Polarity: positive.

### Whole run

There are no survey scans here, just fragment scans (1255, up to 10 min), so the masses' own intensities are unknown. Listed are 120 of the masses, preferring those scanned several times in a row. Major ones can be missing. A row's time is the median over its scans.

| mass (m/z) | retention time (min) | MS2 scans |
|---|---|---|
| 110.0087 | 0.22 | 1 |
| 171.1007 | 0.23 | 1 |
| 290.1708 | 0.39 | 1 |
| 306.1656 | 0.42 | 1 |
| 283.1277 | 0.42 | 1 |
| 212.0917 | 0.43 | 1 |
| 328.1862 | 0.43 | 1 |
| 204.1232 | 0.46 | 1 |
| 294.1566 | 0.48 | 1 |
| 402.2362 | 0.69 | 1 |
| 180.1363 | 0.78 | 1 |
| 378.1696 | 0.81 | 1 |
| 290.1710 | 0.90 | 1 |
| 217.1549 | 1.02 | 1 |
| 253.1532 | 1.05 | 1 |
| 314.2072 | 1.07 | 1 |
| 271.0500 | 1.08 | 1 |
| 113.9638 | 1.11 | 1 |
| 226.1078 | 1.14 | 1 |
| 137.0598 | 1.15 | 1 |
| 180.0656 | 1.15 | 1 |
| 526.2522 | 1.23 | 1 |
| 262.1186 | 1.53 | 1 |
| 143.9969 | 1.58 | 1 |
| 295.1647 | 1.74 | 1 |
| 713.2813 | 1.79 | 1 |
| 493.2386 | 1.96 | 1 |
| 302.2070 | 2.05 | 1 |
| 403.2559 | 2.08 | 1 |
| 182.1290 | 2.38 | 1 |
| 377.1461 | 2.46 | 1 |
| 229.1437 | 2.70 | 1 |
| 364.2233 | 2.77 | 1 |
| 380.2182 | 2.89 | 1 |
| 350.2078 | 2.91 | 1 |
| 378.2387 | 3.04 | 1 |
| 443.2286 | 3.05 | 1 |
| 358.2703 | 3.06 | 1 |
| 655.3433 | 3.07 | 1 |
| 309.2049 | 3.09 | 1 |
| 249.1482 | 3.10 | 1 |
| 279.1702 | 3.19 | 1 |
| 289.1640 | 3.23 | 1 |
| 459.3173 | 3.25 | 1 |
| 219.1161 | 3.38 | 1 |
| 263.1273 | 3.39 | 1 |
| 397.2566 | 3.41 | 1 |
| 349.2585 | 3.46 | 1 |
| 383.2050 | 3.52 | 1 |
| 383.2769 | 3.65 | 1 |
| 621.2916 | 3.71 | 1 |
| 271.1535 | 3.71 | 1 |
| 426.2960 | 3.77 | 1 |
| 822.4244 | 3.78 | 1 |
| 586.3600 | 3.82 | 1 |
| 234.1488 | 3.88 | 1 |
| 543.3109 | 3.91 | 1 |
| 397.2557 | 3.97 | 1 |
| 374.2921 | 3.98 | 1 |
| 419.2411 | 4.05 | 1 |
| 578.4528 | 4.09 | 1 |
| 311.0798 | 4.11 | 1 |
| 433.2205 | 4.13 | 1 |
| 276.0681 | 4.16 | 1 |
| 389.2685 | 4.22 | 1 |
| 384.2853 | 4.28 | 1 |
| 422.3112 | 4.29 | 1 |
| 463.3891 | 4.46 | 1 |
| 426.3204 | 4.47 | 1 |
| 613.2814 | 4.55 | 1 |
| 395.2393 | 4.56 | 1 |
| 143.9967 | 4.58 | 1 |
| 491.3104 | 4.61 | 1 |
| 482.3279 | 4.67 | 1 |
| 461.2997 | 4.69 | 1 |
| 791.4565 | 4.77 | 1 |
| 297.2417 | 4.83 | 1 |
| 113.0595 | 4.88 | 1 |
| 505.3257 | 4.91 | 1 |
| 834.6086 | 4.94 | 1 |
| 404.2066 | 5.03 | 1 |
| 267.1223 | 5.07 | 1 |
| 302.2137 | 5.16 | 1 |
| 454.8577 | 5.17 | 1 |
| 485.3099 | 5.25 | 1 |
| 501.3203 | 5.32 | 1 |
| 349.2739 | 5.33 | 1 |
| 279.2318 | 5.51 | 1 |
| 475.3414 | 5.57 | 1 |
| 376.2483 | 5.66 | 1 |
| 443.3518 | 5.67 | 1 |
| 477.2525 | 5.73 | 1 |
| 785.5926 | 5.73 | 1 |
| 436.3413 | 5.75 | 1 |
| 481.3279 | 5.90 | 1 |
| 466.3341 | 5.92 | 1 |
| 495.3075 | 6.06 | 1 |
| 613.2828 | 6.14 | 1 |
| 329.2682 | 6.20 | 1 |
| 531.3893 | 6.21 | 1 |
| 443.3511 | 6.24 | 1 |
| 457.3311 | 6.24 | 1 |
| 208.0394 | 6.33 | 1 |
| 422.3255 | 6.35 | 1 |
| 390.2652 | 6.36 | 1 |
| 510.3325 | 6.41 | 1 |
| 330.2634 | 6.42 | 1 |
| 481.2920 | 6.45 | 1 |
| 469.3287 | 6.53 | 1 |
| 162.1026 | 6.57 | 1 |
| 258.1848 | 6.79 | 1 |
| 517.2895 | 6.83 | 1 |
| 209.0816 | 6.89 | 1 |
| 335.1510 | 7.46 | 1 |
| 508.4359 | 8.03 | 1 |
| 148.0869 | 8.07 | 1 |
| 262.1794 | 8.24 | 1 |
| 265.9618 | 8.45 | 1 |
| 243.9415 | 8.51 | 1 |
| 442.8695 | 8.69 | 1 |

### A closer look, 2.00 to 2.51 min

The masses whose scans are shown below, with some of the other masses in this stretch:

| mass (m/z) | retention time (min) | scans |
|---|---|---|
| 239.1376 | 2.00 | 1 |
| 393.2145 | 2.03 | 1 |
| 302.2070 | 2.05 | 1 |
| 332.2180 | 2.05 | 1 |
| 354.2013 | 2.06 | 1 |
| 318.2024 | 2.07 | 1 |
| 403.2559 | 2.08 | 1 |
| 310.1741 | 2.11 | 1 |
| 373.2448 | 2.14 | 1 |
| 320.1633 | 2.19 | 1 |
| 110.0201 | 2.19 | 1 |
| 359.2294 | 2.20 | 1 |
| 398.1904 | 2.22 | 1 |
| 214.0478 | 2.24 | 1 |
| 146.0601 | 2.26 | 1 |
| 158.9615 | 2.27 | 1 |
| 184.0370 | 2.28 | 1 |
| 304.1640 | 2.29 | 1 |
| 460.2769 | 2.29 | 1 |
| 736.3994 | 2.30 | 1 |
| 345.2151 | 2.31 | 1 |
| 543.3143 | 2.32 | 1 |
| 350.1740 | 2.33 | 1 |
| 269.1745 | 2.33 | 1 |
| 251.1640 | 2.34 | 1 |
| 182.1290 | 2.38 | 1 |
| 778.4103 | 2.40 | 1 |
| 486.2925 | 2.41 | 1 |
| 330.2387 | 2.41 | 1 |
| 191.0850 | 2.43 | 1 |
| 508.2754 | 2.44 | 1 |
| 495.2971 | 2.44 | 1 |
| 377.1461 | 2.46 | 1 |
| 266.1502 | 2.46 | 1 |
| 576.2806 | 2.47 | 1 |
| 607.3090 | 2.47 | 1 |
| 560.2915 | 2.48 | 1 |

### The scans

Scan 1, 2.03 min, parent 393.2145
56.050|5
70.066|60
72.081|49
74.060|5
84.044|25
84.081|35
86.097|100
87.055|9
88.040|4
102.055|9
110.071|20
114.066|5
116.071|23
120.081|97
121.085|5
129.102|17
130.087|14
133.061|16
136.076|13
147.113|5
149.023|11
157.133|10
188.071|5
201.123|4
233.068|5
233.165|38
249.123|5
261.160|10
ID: [M+H]+ of C19H28N4O5; a weak lead is Leu-Phe-Asn, CC(C)CC(N)C(=O)NC(Cc1ccccc1)C(=O)NC(CC(N)=O)C(=O)O or something close to it. Likely class: Polypeptides.
Peak formulas, by exact mass:
56.050 = C3H6N+
70.066 = C4H8N+
72.081 = C4H10N+
74.060 = C3H8NO+
84.044 = C4H6NO+
84.081 = C5H10N+
86.097 = C5H12N+
87.055 = C3H7N2O+
102.055 = C4H8NO2+
110.071 = C5H8N3+
114.066 = C4H8N3O+
116.071 = C5H10NO2+
120.081 = C8H10N+
129.102 = C6H13N2O+
130.087 = C6H12NO2+
133.061 = C4H9N2O3+
136.076 = C8H10NO+
147.113 = C6H15N2O2+
149.023 = C8H5O3+
157.133 = C8H17N2O+
188.071 = C11H10NO2+
233.068 = C10H9N4O3+ (C9H20O2 lost)
233.165 = C14H21N2O+ (C5H8N2O4 lost)
249.123 = C13H17N2O3+ (C6H12N2O2 lost)
261.160 = C15H21N2O2+ (C4H8N2O3 lost)

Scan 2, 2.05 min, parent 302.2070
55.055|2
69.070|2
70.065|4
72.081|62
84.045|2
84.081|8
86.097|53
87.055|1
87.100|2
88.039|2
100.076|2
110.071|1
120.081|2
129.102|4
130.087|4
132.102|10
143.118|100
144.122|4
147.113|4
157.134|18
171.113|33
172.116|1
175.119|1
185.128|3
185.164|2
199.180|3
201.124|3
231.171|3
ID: C14H28N3O4+; most likely C14H27N3O4 as [M+H]+. No structure assigned.
Peak formulas, by exact mass:
70.065 = C4H8N+
72.081 = C4H10N+
84.081 = C5H10N+
86.097 = C5H12N+
132.102 = C6H14NO2+ (C8H14N2O2 lost)
143.118 = C7H15N2O+ (C7H13NO3 lost)
147.113 = C6H15N2O2+ (C8H13NO2 lost)
157.134 = C8H17N2O+ (C6H11NO3 lost)
171.113 = C8H15N2O2+ (C6H13NO2 lost)
Chance of each structure for C14H27N3O4 [M+H]+:
Ala-Val-Ile, CCC(C)C(NC(=O)C(NC(=O)C(C)N)C(C)C)C(=O)O 18%
Ala-Val-Leu, CC(C)CC(NC(=O)C(NC(=O)C(C)N)C(C)C)C(=O)O 12%
other 70%

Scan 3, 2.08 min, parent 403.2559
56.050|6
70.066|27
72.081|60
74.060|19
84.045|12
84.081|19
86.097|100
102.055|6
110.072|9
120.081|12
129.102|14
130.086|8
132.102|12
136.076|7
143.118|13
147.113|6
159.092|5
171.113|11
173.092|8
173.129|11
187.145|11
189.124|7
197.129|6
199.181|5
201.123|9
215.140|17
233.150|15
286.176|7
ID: C18H35N4O6+; most likely C18H34N4O6 as [M+H]+. No structure assigned. Likely class: Polypeptides.
Peak formulas, by exact mass:
56.050 = C3H6N+
70.066 = C4H8N+
72.081 = C4H10N+
74.060 = C3H8NO+
84.045 = C4H6NO+
84.081 = C5H10N+
86.097 = C5H12N+
102.055 = C4H8NO2+
110.072 = C5H8N3+
120.081 = C8H10N+
129.102 = C6H13N2O+
130.086 = C6H12NO2+
132.102 = C6H14NO2+
136.076 = C8H10NO+
143.118 = C7H15N2O+
147.113 = C6H15N2O2+
159.092 = C10H11N2+
171.113 = C8H15N2O2+
173.092 = C7H13N2O3+
173.129 = C8H17N2O2+
187.145 = C9H19N2O2+
189.124 = C8H17N2O3+
197.129 = C10H17N2O2+
199.181 = C11H23N2O+
201.123 = C9H17N2O3+
215.140 = C10H19N2O3+ (C8H16N2O3 lost)
233.150 = C10H21N2O4+ (C8H14N2O2 lost)
286.176 = C13H24N3O4+ (C5H11NO2 lost)

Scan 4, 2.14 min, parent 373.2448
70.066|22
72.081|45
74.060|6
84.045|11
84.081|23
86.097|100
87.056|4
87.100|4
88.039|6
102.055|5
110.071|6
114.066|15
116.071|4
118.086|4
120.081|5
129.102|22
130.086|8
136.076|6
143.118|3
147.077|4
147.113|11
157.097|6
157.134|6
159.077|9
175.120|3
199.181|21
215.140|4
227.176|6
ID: C17H33N4O5+; most likely C17H32N4O5 as [M+H]+. No structure assigned.
Peak formulas, by exact mass:
70.066 = C4H8N+
72.081 = C4H10N+
74.060 = C3H8NO+
84.045 = C4H6NO+
84.081 = C5H10N+
86.097 = C5H12N+
88.039 = C3H6NO2+
102.055 = C4H8NO2+
110.071 = C5H8N3+
114.066 = C4H8N3O+
120.081 = C8H10N+
129.102 = C6H13N2O+
130.086 = C6H12NO2+
136.076 = C8H10NO+
147.113 = C6H15N2O2+
157.097 = C7H13N2O2+
157.134 = C8H17N2O+
159.077 = C6H11N2O3+
199.181 = C11H23N2O+ (C6H10N2O4 lost)
227.176 = C12H23N2O2+ (C5H10N2O3 lost)

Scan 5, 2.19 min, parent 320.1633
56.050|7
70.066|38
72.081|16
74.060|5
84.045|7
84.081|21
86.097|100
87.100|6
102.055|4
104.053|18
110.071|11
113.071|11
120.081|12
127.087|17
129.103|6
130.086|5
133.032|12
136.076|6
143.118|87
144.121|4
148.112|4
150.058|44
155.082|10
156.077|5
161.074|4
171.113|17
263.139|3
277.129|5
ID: C13H26N3O4S+; most likely C13H25N3O4S as [M+H]+. No structure assigned. Likely class: Carboxylic acids and derivatives.
Peak formulas, by exact mass:
56.050 = C3H6N+
70.066 = C4H8N+
72.081 = C4H10N+
74.060 = C3H8NO+
84.045 = C4H6NO+
84.081 = C5H10N+
86.097 = C5H12N+
104.053 = C4H10NS+
110.071 = C5H8N3+
113.071 = C5H9N2O+
120.081 = C8H10N+
127.087 = C6H11N2O+ (C7H15NO3S lost)
129.103 = C6H13N2O+ (C7H13NO3S lost)
130.086 = C6H12NO2+ (C7H14N2O2S lost)
133.032 = C5H9O2S+ (C8H17N3O2 lost)
136.076 = C8H10NO+
143.118 = C7H15N2O+ (C6H11NO3S lost)
148.112 = C10H14N+
150.058 = C5H12NO2S+ (C8H14N2O2 lost)
155.082 = C7H11N2O2+ (C6H15NO2S lost)
156.077 = C6H10N3O2+ (C7H16O2S lost)
161.074 = C6H13N2OS+ (C7H13NO3 lost)
171.113 = C8H15N2O2+ (C5H11NO2S lost)
Chance of each structure for C13H25N3O4S [M+H]+:
Gly-Leu-Met, CSCCC(NC(=O)C(CC(C)C)NC(=O)CN)C(=O)O 21%
Gly-Ile-Met, CCC(C)C(NC(=O)CN)C(=O)NC(CCSC)C(=O)O 4%
other 75%

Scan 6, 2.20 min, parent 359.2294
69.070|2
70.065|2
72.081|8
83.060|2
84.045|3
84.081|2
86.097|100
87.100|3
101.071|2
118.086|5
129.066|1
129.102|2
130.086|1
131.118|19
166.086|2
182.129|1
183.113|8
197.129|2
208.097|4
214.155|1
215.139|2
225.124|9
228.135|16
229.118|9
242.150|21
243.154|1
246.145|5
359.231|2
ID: C16H31N4O5+; most likely C16H30N4O5 as [M+H]+. No structure assigned. Likely class: Carboxylic acids and derivatives.
Peak formulas, by exact mass:
72.081 = C4H10N+
86.097 = C5H12N+
118.086 = C5H12NO2+
131.118 = C6H15N2O+
183.113 = C9H15N2O2+ (C7H16N2O3 lost)
225.124 = C11H17N2O3+ (C5H14N2O2 lost)
228.135 = C10H18N3O3+ (C6H13NO2 lost)
229.118 = C10H17N2O4+ (C6H14N2O lost)
242.150 = C11H20N3O3+ (C5H11NO2 lost)
246.145 = C10H20N3O4+ (C6H11NO lost)
359.231 = C16H31N4O5+ precursor
Chance of each structure for C16H30N4O5 [M+H]+:
Ile-Gln-Val, CCC(C)C(N)C(=O)NC(CCC(N)=O)C(=O)NC(C(=O)O)C(C)C 19%
Leu-Gln-Val, CC(C)CC(N)C(=O)NC(CCC(N)=O)C(=O)NC(C(=O)O)C(C)C 11%
other 70%

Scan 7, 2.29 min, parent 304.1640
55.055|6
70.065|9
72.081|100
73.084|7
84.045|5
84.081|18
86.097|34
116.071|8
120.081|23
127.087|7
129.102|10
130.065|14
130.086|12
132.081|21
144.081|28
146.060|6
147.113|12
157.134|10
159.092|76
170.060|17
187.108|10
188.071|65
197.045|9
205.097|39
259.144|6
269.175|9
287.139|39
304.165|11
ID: Tentative: Val-trp (C16H21N3O3, [M+H]+), CC(C)C(N)C(=O)NC(Cc1c[nH]c2ccccc12)C(=O)O, or a close isomer. (Organic acids and derivatives > Carboxylic acids and derivatives).
Peak formulas, by exact mass:
55.055 = C4H7+
70.065 = C4H8N+
72.081 = C4H10N+
84.045 = C4H6NO+
84.081 = C5H10N+
86.097 = C5H12N+
116.071 = C5H10NO2+ (C11H12N2O lost)
120.081 = C8H10N+ (C8H12N2O3 lost)
127.087 = C6H11N2O+ (C10H11NO2 lost)
129.102 = C6H13N2O+ (C10H9NO2 lost)
130.065 = C9H8N+ (C7H14N2O3 lost)
130.086 = C6H12NO2+ (C10H10N2O lost)
132.081 = C9H10N+ (C7H12N2O3 lost)
144.081 = C10H10N+ (C6H12N2O3 lost)
146.060 = C9H8NO+ (C7H14N2O2 lost)
147.113 = C6H15N2O2+ (C10H7NO lost)
159.092 = C10H11N2+ (C6H11NO3 lost)
170.060 = C11H8NO+ (C5H14N2O2 lost)
188.071 = C11H10NO2+ (C5H12N2O lost)
205.097 = C11H13N2O2+ (C5H9NO lost)
287.139 = C16H19N2O3+ (NH3 lost)
304.165 = C16H22N3O3+ precursor

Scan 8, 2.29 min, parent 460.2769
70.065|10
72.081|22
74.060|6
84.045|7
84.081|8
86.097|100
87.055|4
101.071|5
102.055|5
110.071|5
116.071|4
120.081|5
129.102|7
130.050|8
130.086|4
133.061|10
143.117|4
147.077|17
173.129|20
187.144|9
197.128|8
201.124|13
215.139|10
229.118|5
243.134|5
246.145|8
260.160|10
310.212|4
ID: C20H38N5O7+; most likely C20H37N5O7 as [M+H]+. No structure assigned. This scan alone may not settle the call.
Peak formulas, by exact mass:
70.065 = C4H8N+
72.081 = C4H10N+
74.060 = C3H8NO+
84.045 = C4H6NO+
84.081 = C5H10N+
86.097 = C5H12N+
87.055 = C3H7N2O+
101.071 = C4H9N2O+
102.055 = C4H8NO2+
110.071 = C5H8N3+
120.081 = C8H10N+
129.102 = C6H13N2O+
130.050 = C5H8NO3+
130.086 = C6H12NO2+
133.061 = C4H9N2O3+
143.117 = C7H15N2O+
147.077 = C5H11N2O3+
173.129 = C8H17N2O2+
187.144 = C9H19N2O2+
197.128 = C10H17N2O2+
201.124 = C9H17N2O3+
215.139 = C10H19N2O3+
229.118 = C10H17N2O4+
243.134 = C11H19N2O4+
246.145 = C10H20N3O4+
260.160 = C11H22N3O4+

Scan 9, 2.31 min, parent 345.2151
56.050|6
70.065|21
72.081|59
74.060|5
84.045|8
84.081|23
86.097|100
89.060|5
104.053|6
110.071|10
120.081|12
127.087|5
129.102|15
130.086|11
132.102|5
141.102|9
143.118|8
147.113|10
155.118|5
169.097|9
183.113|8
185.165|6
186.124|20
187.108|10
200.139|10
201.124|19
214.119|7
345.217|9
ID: C15H29N4O5+; most likely C15H28N4O5 as [M+H]+. No structure assigned.
Peak formulas, by exact mass:
56.050 = C3H6N+
70.065 = C4H8N+
72.081 = C4H10N+
74.060 = C3H8NO+
84.045 = C4H6NO+
84.081 = C5H10N+
86.097 = C5H12N+
89.060 = C4H9O2+
110.071 = C5H8N3+
120.081 = C8H10N+
127.087 = C6H11N2O+
129.102 = C6H13N2O+
130.086 = C6H12NO2+
132.102 = C6H14NO2+
141.102 = C7H13N2O+
143.118 = C7H15N2O+
147.113 = C6H15N2O2+ (C9H14N2O3 lost)
155.118 = C8H15N2O+ (C7H14N2O4 lost)
169.097 = C8H13N2O2+ (C7H16N2O3 lost)
183.113 = C9H15N2O2+ (C6H14N2O3 lost)
185.165 = C10H21N2O+ (C5H8N2O4 lost)
186.124 = C8H16N3O2+ (C7H13NO3 lost)
187.108 = C8H15N2O3+ (C7H14N2O2 lost)
200.139 = C9H18N3O2+ (C6H11NO3 lost)
201.124 = C9H17N2O3+ (C6H12N2O2 lost)
214.119 = C9H16N3O3+ (C6H13NO2 lost)
345.217 = C15H29N4O5+ precursor

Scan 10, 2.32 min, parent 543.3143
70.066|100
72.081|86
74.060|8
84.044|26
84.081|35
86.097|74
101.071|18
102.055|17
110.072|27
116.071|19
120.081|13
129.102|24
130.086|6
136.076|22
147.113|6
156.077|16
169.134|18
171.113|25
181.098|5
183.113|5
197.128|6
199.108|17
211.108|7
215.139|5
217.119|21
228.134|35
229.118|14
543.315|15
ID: C24H43N6O8+; most likely C24H42N6O8 as [M+H]+. No structure assigned.
Peak formulas, by exact mass:
70.066 = C4H8N+
72.081 = C4H10N+
74.060 = C3H8NO+
84.044 = C4H6NO+
84.081 = C5H10N+
86.097 = C5H12N+
101.071 = C4H9N2O+
102.055 = C4H8NO2+
110.072 = C5H8N3+
116.071 = C5H10NO2+
120.081 = C8H10N+
129.102 = C6H13N2O+
130.086 = C6H12NO2+
136.076 = C8H10NO+
147.113 = C6H15N2O2+
156.077 = C6H10N3O2+
169.134 = C9H17N2O+
171.113 = C8H15N2O2+
181.098 = C9H13N2O2+
183.113 = C9H15N2O2+
197.128 = C10H17N2O2+
199.108 = C9H15N2O3+
211.108 = C10H15N2O3+
215.139 = C10H19N2O3+
228.134 = C10H18N3O3+
229.118 = C10H17N2O4+
543.315 = C24H43N6O8+ precursor

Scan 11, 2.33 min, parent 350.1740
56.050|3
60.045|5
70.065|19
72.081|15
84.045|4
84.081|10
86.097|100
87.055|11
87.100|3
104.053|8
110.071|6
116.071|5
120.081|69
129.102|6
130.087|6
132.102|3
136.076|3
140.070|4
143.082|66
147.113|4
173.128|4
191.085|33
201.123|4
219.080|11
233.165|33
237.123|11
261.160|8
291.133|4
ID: C14H28N3O5S+; most likely C14H27N3O5S as [M+H]+. No structure assigned. Likely class: Carboxylic acids and derivatives.
Peak formulas, by exact mass:
60.045 = C2H6NO+
70.065 = C4H8N+
72.081 = C4H10N+
84.081 = C5H10N+
86.097 = C5H12N+
87.055 = C3H7N2O+
104.053 = C4H10NS+
110.071 = C5H8N3+
116.071 = C5H10NO2+
120.081 = C8H10N+
129.102 = C6H13N2O+
130.087 = C6H12NO2+
143.082 = C6H11N2O2+
191.085 = C7H15N2O2S+ (C7H13NO3 lost)
219.080 = C8H15N2O3S+ (C6H13NO2 lost)
237.123 = C12H17N2O3+
Chance of each structure for C14H27N3O5S [M+H]+:
Ser-Met-Leu, CSCCC(NC(=O)C(N)CO)C(=O)NC(CC(C)C)C(=O)O 20%
Ser-Met-Ile, CCC(C)C(NC(=O)C(CCSC)NC(=O)C(N)CO)C(=O)O 10%
other 70%

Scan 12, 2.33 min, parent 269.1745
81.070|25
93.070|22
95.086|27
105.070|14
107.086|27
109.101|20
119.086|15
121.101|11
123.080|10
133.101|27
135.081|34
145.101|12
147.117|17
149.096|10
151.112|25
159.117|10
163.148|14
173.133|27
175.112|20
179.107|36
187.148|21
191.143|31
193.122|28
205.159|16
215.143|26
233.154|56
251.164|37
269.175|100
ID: C15H25O4+; most likely C15H24O4 as [M+H]+. No structure assigned.
Peak formulas, by exact mass:
81.070 = C6H9+ (C9H16O4 lost)
93.070 = C7H9+ (C8H16O4 lost)
95.086 = C7H11+ (C8H14O4 lost)
105.070 = C8H9+ (C7H16O4 lost)
107.086 = C8H11+ (C7H14O4 lost)
109.101 = C8H13+ (C7H12O4 lost)
119.086 = C9H11+ (C6H14O4 lost)
121.101 = C9H13+ (C6H12O4 lost)
123.080 = C8H11O+ (C7H14O3 lost)
133.101 = C10H13+ (C5H12O4 lost)
135.081 = C9H11O+ (C6H14O3 lost)
145.101 = C11H13+
147.117 = C11H15+ (C4H10O4 lost)
149.096 = C10H13O+ (C5H12O3 lost)
151.112 = C10H15O+ (C5H10O3 lost)
159.117 = C12H15+
163.148 = C12H19+ (C3H6O4 lost)
173.133 = C13H17+
175.112 = C12H15O+
179.107 = C11H15O2+ (C4H10O2 lost)
187.148 = C14H19+
191.143 = C13H19O+ (C2H6O3 lost)
193.122 = C12H17O2+ (C3H8O2 lost)
205.159 = C14H21O+ (CH2O2 + H2O lost)
215.143 = C15H19O+ (3 H2O lost)
233.154 = C15H21O2+ (2 H2O lost)
251.164 = C15H23O3+ (H2O lost)
269.175 = C15H25O4+ precursor
Chance of each structure for C15H24O4 [M+H]+:
Deoxydihydro-artemisinin, CC1CCC2C(C)C(O)OC3OC4(C)CCC1C32O4 10%
CC1CCC2C(C)COC3OC4(C)CCC1C32OO4 3%
other 87%

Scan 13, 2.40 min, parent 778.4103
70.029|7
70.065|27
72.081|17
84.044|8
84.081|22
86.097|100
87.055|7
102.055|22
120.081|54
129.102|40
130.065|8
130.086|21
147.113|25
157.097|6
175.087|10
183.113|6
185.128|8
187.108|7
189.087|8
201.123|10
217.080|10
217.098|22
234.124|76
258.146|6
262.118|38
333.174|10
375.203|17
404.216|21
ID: C35H56N9O11+; most likely C35H55N9O11 as [M+H]+. No structure assigned.
Peak formulas, by exact mass:
70.029 = C3H4NO+
70.065 = C4H8N+
72.081 = C4H10N+
84.044 = C4H6NO+
84.081 = C5H10N+
86.097 = C5H12N+
87.055 = C3H7N2O+
102.055 = C4H8NO2+
120.081 = C8H10N+
129.102 = C6H13N2O+
130.065 = C9H8N+
130.086 = C6H12NO2+
147.113 = C6H15N2O2+
157.097 = C7H13N2O2+
175.087 = C10H11N2O+
183.113 = C9H15N2O2+
185.128 = C9H17N2O2+
187.108 = C8H15N2O3+
189.087 = C7H13N2O4+
201.123 = C9H17N2O3+
217.098 = C12H13N2O2+
234.124 = C12H16N3O2+
262.118 = C13H16N3O3+
333.174 = C8H25N6O8+

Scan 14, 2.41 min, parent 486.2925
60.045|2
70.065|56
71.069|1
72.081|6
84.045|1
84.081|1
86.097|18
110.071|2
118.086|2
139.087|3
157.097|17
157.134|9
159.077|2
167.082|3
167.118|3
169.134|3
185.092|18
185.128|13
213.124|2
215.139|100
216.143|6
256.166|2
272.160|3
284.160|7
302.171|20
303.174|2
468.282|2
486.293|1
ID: C22H40N5O7+; most likely C22H39N5O7 as [M+H]+. No structure assigned. Likely class: Polypeptides.
Peak formulas, by exact mass:
70.065 = C4H8N+
72.081 = C4H10N+
86.097 = C5H12N+
157.097 = C7H13N2O2+
157.134 = C8H17N2O+
185.092 = C8H13N2O3+
185.128 = C9H17N2O2+
215.139 = C10H19N2O3+
284.160 = C13H22N3O4+
302.171 = C13H24N3O5+ (C9H16N2O2 lost)
486.293 = C22H40N5O7+ precursor
Chance of each structure for C22H39N5O7 [M+H]+:
CC(C)CC(NC(=O)C(C)N)C(=O)NC(CO)C(=O)N1CCCC1C(=O)NC(C(=O)O)C(C)C (in silico) 6%
CC(C)CC(N)C(=O)NC(C)C(=O)NC(CO)C(=O)N1CCCC1C(=O)NC(C(=O)O)C(C)C (in silico) 6%
other 88%

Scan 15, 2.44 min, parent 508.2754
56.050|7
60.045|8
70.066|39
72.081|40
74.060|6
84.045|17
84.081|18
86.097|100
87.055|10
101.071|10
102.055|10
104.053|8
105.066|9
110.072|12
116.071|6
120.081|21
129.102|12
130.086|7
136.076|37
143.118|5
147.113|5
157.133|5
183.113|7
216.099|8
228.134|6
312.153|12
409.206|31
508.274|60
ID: Elutes with scan 14, and together they fit one molecule, C22H39N5O7, as [M+H]+ there and [M+Na]+ here. Going by this scan only: C24H38N5O7+; most likely C24H37N5O7 as [M+H]+. No structure assigned. This scan alone may not settle the call.
Peak formulas, by exact mass:
56.050 = C3H6N+
60.045 = C2H6NO+
70.066 = C4H8N+
72.081 = C4H10N+
74.060 = C3H8NO+
84.045 = C4H6NO+
84.081 = C5H10N+
86.097 = C5H12N+
87.055 = C3H7N2O+
101.071 = C4H9N2O+
102.055 = C4H8NO2+
105.066 = C3H9N2O2+
110.072 = C5H8N3+
116.071 = C5H10NO2+
120.081 = C8H10N+
129.102 = C6H13N2O+
130.086 = C6H12NO2+
136.076 = C8H10NO+
143.118 = C7H15N2O+
147.113 = C6H15N2O2+
157.133 = C8H17N2O+
183.113 = C9H15N2O2+
216.099 = C8H14N3O4+
228.134 = C10H18N3O3+
312.153 = C9H22N5O7+ (C15H16 lost)
409.206 = C19H29N4O6+ (C5H9NO lost)
508.274 = C24H38N5O7+ precursor

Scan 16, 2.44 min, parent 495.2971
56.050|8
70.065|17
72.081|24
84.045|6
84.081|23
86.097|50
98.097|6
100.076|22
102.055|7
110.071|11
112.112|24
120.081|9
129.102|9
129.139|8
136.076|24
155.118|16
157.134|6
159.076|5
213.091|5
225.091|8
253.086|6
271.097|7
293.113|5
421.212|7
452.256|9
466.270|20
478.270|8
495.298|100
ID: C28H39N4O4+; most likely C28H38N4O4 as [M+H]+. No structure assigned.
Peak formulas, by exact mass:
56.050 = C3H6N+
70.065 = C4H8N+
72.081 = C4H10N+
84.045 = C4H6NO+
84.081 = C5H10N+
86.097 = C5H12N+
98.097 = C6H12N+
100.076 = C5H10NO+
102.055 = C4H8NO2+
110.071 = C5H8N3+
112.112 = C7H14N+
120.081 = C8H10N+
129.102 = C6H13N2O+
129.139 = C7H17N2+
136.076 = C8H10NO+
155.118 = C8H15N2O+
157.134 = C8H17N2O+
159.076 = C6H11N2O3+
213.091 = C14H13O2+
225.091 = C15H13O2+
253.086 = C16H13O3+
421.212 = C25H29N2O4+ (C3H10N2 lost)
452.256 = C26H34N3O4+ (C2H5N lost)
466.270 = C27H36N3O4+ (CH3N lost)
478.270 = C28H36N3O4+ (NH3 lost)
495.298 = C28H39N4O4+ precursor
Chance of each structure for C28H38N4O4 [M+H]+:
O=C1CC2NCCCNCCCCN(CCCN1)C(=O)CCc1ccc(O)c(c1)Oc1ccc2cc1 (in silico) 17%
other 83%

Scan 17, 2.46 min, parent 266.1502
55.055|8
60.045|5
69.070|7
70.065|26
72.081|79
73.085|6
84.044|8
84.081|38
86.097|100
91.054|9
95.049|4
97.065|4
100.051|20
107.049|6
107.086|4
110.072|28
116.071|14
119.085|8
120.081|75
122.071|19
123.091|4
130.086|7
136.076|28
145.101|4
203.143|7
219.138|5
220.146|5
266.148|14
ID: Formula only (level 4): C13H19N3O3, [M+H]+.
Peak formulas, by exact mass:
55.055 = C4H7+
60.045 = C2H6NO+
69.070 = C5H9+ (C8H11N3O3 lost)
70.065 = C4H8N+ (C9H12N2O3 lost)
72.081 = C4H10N+ (C9H10N2O3 lost)
84.044 = C4H6NO+ (C9H14N2O2 lost)
84.081 = C5H10N+ (C8H10N2O3 lost)
86.097 = C5H12N+ (C8H8N2O3 lost)
91.054 = C7H7+ (C6H13N3O3 lost)
95.049 = C6H7O+ (C7H13N3O2 lost)
97.065 = C6H9O+ (C7H11N3O2 lost)
100.051 = C3H6N3O+ (C10H14O2 lost)
107.049 = C7H7O+ (C6H13N3O2 lost)
107.086 = C8H11+ (C5H9N3O3 lost)
110.072 = C5H8N3+ (C8H12O3 lost)
116.071 = C5H10NO2+ (C8H10N2O lost)
119.085 = C9H11+ (C4H9N3O3 lost)
120.081 = C8H10N+ (C5H10N2O3 lost)
122.071 = C6H8N3+ (C7H12O3 lost)
123.091 = C7H11N2+ (C6H9NO3 lost)
130.086 = C6H12NO2+ (C7H8N2O lost)
136.076 = C8H10NO+ (C5H10N2O2 lost)
145.101 = C11H13+ (C2H7N3O3 lost)
266.148 = C13H20N3O3+ precursor

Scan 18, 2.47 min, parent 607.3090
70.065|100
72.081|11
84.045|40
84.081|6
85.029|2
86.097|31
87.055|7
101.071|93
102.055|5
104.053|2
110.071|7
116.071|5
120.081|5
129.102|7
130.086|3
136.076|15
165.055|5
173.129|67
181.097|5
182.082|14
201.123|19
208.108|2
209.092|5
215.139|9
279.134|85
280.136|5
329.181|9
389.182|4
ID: C28H43N6O9+; most likely C28H42N6O9 as [M+H]+. No structure assigned. Likely class: Polypeptides.
Peak formulas, by exact mass:
70.065 = C4H8N+
72.081 = C4H10N+
84.045 = C4H6NO+
84.081 = C5H10N+
86.097 = C5H12N+
87.055 = C3H7N2O+
101.071 = C4H9N2O+
102.055 = C4H8NO2+
110.071 = C5H8N3+
116.071 = C5H10NO2+
120.081 = C8H10N+
129.102 = C6H13N2O+
136.076 = C8H10NO+
165.055 = C9H9O3+
173.129 = C8H17N2O2+
181.097 = C9H13N2O2+
182.082 = C9H12NO3+
201.123 = C9H17N2O3+
209.092 = C10H13N2O3+
215.139 = C10H19N2O3+
279.134 = C14H19N2O4+

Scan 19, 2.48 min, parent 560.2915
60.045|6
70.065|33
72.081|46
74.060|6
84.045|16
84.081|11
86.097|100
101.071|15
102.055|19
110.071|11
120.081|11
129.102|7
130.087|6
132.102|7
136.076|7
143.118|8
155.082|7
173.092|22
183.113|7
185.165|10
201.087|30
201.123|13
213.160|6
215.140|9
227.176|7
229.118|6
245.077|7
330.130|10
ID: Ion formula probably C24H42N5O10+. This scan alone may not settle the call.
Peak formulas, by exact mass:
60.045 = C2H6NO+
70.065 = C4H8N+
72.081 = C4H10N+
74.060 = C3H8NO+
84.045 = C4H6NO+
84.081 = C5H10N+
86.097 = C5H12N+
101.071 = C4H9N2O+
102.055 = C4H8NO2+
110.071 = C5H8N3+
120.081 = C8H10N+
129.102 = C6H13N2O+
130.087 = C6H12NO2+
132.102 = C6H14NO2+
136.076 = C8H10NO+
143.118 = C7H15N2O+
155.082 = C7H11N2O2+
173.092 = C7H13N2O3+
183.113 = C9H15N2O2+
185.165 = C10H21N2O+
201.087 = C8H13N2O4+
201.123 = C9H17N2O3+
213.160 = C11H21N2O2+
215.140 = C10H19N2O3+
227.176 = C12H23N2O2+
229.118 = C10H17N2O4+
245.077 = C9H13N2O6+
330.130 = C13H20N3O7+

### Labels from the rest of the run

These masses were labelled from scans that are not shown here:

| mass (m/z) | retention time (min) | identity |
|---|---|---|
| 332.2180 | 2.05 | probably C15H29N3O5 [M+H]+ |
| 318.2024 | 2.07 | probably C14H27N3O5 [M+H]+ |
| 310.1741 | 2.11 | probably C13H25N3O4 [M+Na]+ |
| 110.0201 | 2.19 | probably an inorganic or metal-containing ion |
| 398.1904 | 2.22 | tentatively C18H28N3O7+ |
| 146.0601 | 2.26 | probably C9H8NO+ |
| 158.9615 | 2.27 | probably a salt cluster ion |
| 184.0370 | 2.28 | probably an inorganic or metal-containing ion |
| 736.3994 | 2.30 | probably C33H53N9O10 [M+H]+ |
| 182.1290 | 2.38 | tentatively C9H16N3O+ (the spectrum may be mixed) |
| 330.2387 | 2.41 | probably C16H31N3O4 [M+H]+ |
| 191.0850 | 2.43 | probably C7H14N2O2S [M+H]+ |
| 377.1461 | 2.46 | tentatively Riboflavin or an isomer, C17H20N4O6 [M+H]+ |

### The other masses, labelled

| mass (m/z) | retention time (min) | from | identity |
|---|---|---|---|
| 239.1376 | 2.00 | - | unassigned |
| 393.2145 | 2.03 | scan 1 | tentatively Leu-Phe-Asn or an isomer, C19H28N4O5 [M+H]+ |
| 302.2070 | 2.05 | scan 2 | probably C14H27N3O4 [M+H]+ |
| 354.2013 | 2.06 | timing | probably [M+Na]+ of the molecule that gives 332.2180 (C15H29N3O5) |
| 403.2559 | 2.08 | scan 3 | probably C18H34N4O6 [M+H]+ |
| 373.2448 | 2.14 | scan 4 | probably C17H32N4O5 [M+H]+ |
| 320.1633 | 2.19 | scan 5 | probably C13H25N3O4S [M+H]+ |
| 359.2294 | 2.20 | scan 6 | probably C16H30N4O5 [M+H]+ |
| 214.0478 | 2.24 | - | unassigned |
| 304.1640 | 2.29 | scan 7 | tentatively Val-trp or an isomer, C16H21N3O3 [M+H]+ |
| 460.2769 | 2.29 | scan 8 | probably C20H37N5O7 [M+H]+ |
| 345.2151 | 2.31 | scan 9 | probably C15H28N4O5 [M+H]+ |
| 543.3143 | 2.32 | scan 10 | probably C24H42N6O8 [M+H]+ |
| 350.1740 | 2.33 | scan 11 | probably C14H27N3O5S [M+H]+ |
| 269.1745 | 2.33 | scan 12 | probably C15H24O4 [M+H]+ |
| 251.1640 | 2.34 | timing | probably [M+H-H2O]+ of the molecule that gives 269.1745 (C15H24O4) |
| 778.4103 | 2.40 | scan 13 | probably C35H55N9O11 [M+H]+ |
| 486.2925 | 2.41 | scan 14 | probably C22H39N5O7 [M+H]+ |
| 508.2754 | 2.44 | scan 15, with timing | probably C24H37N5O7 [M+H]+, though it may just be [M+Na]+ of the molecule that gives 486.2925 (C22H39N5O7) |
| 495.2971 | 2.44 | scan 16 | probably C28H38N4O4 [M+H]+ |
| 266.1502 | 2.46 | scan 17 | probably C13H19N3O3 [M+H]+ |
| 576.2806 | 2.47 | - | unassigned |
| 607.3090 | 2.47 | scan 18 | probably C28H42N6O9 [M+H]+ |
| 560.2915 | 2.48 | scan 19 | tentatively C24H42N5O10+ |

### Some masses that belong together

- At 2.05 min, 2 masses probably come from one molecule, C15H29N3O5: 332.2180 [M+H]+ and 354.2013 [M+Na]+.
- At 2.33 min, 2 masses probably come from one molecule, C15H24O4: 269.1745 [M+H]+ and 251.1640 [M+H-H2O]+.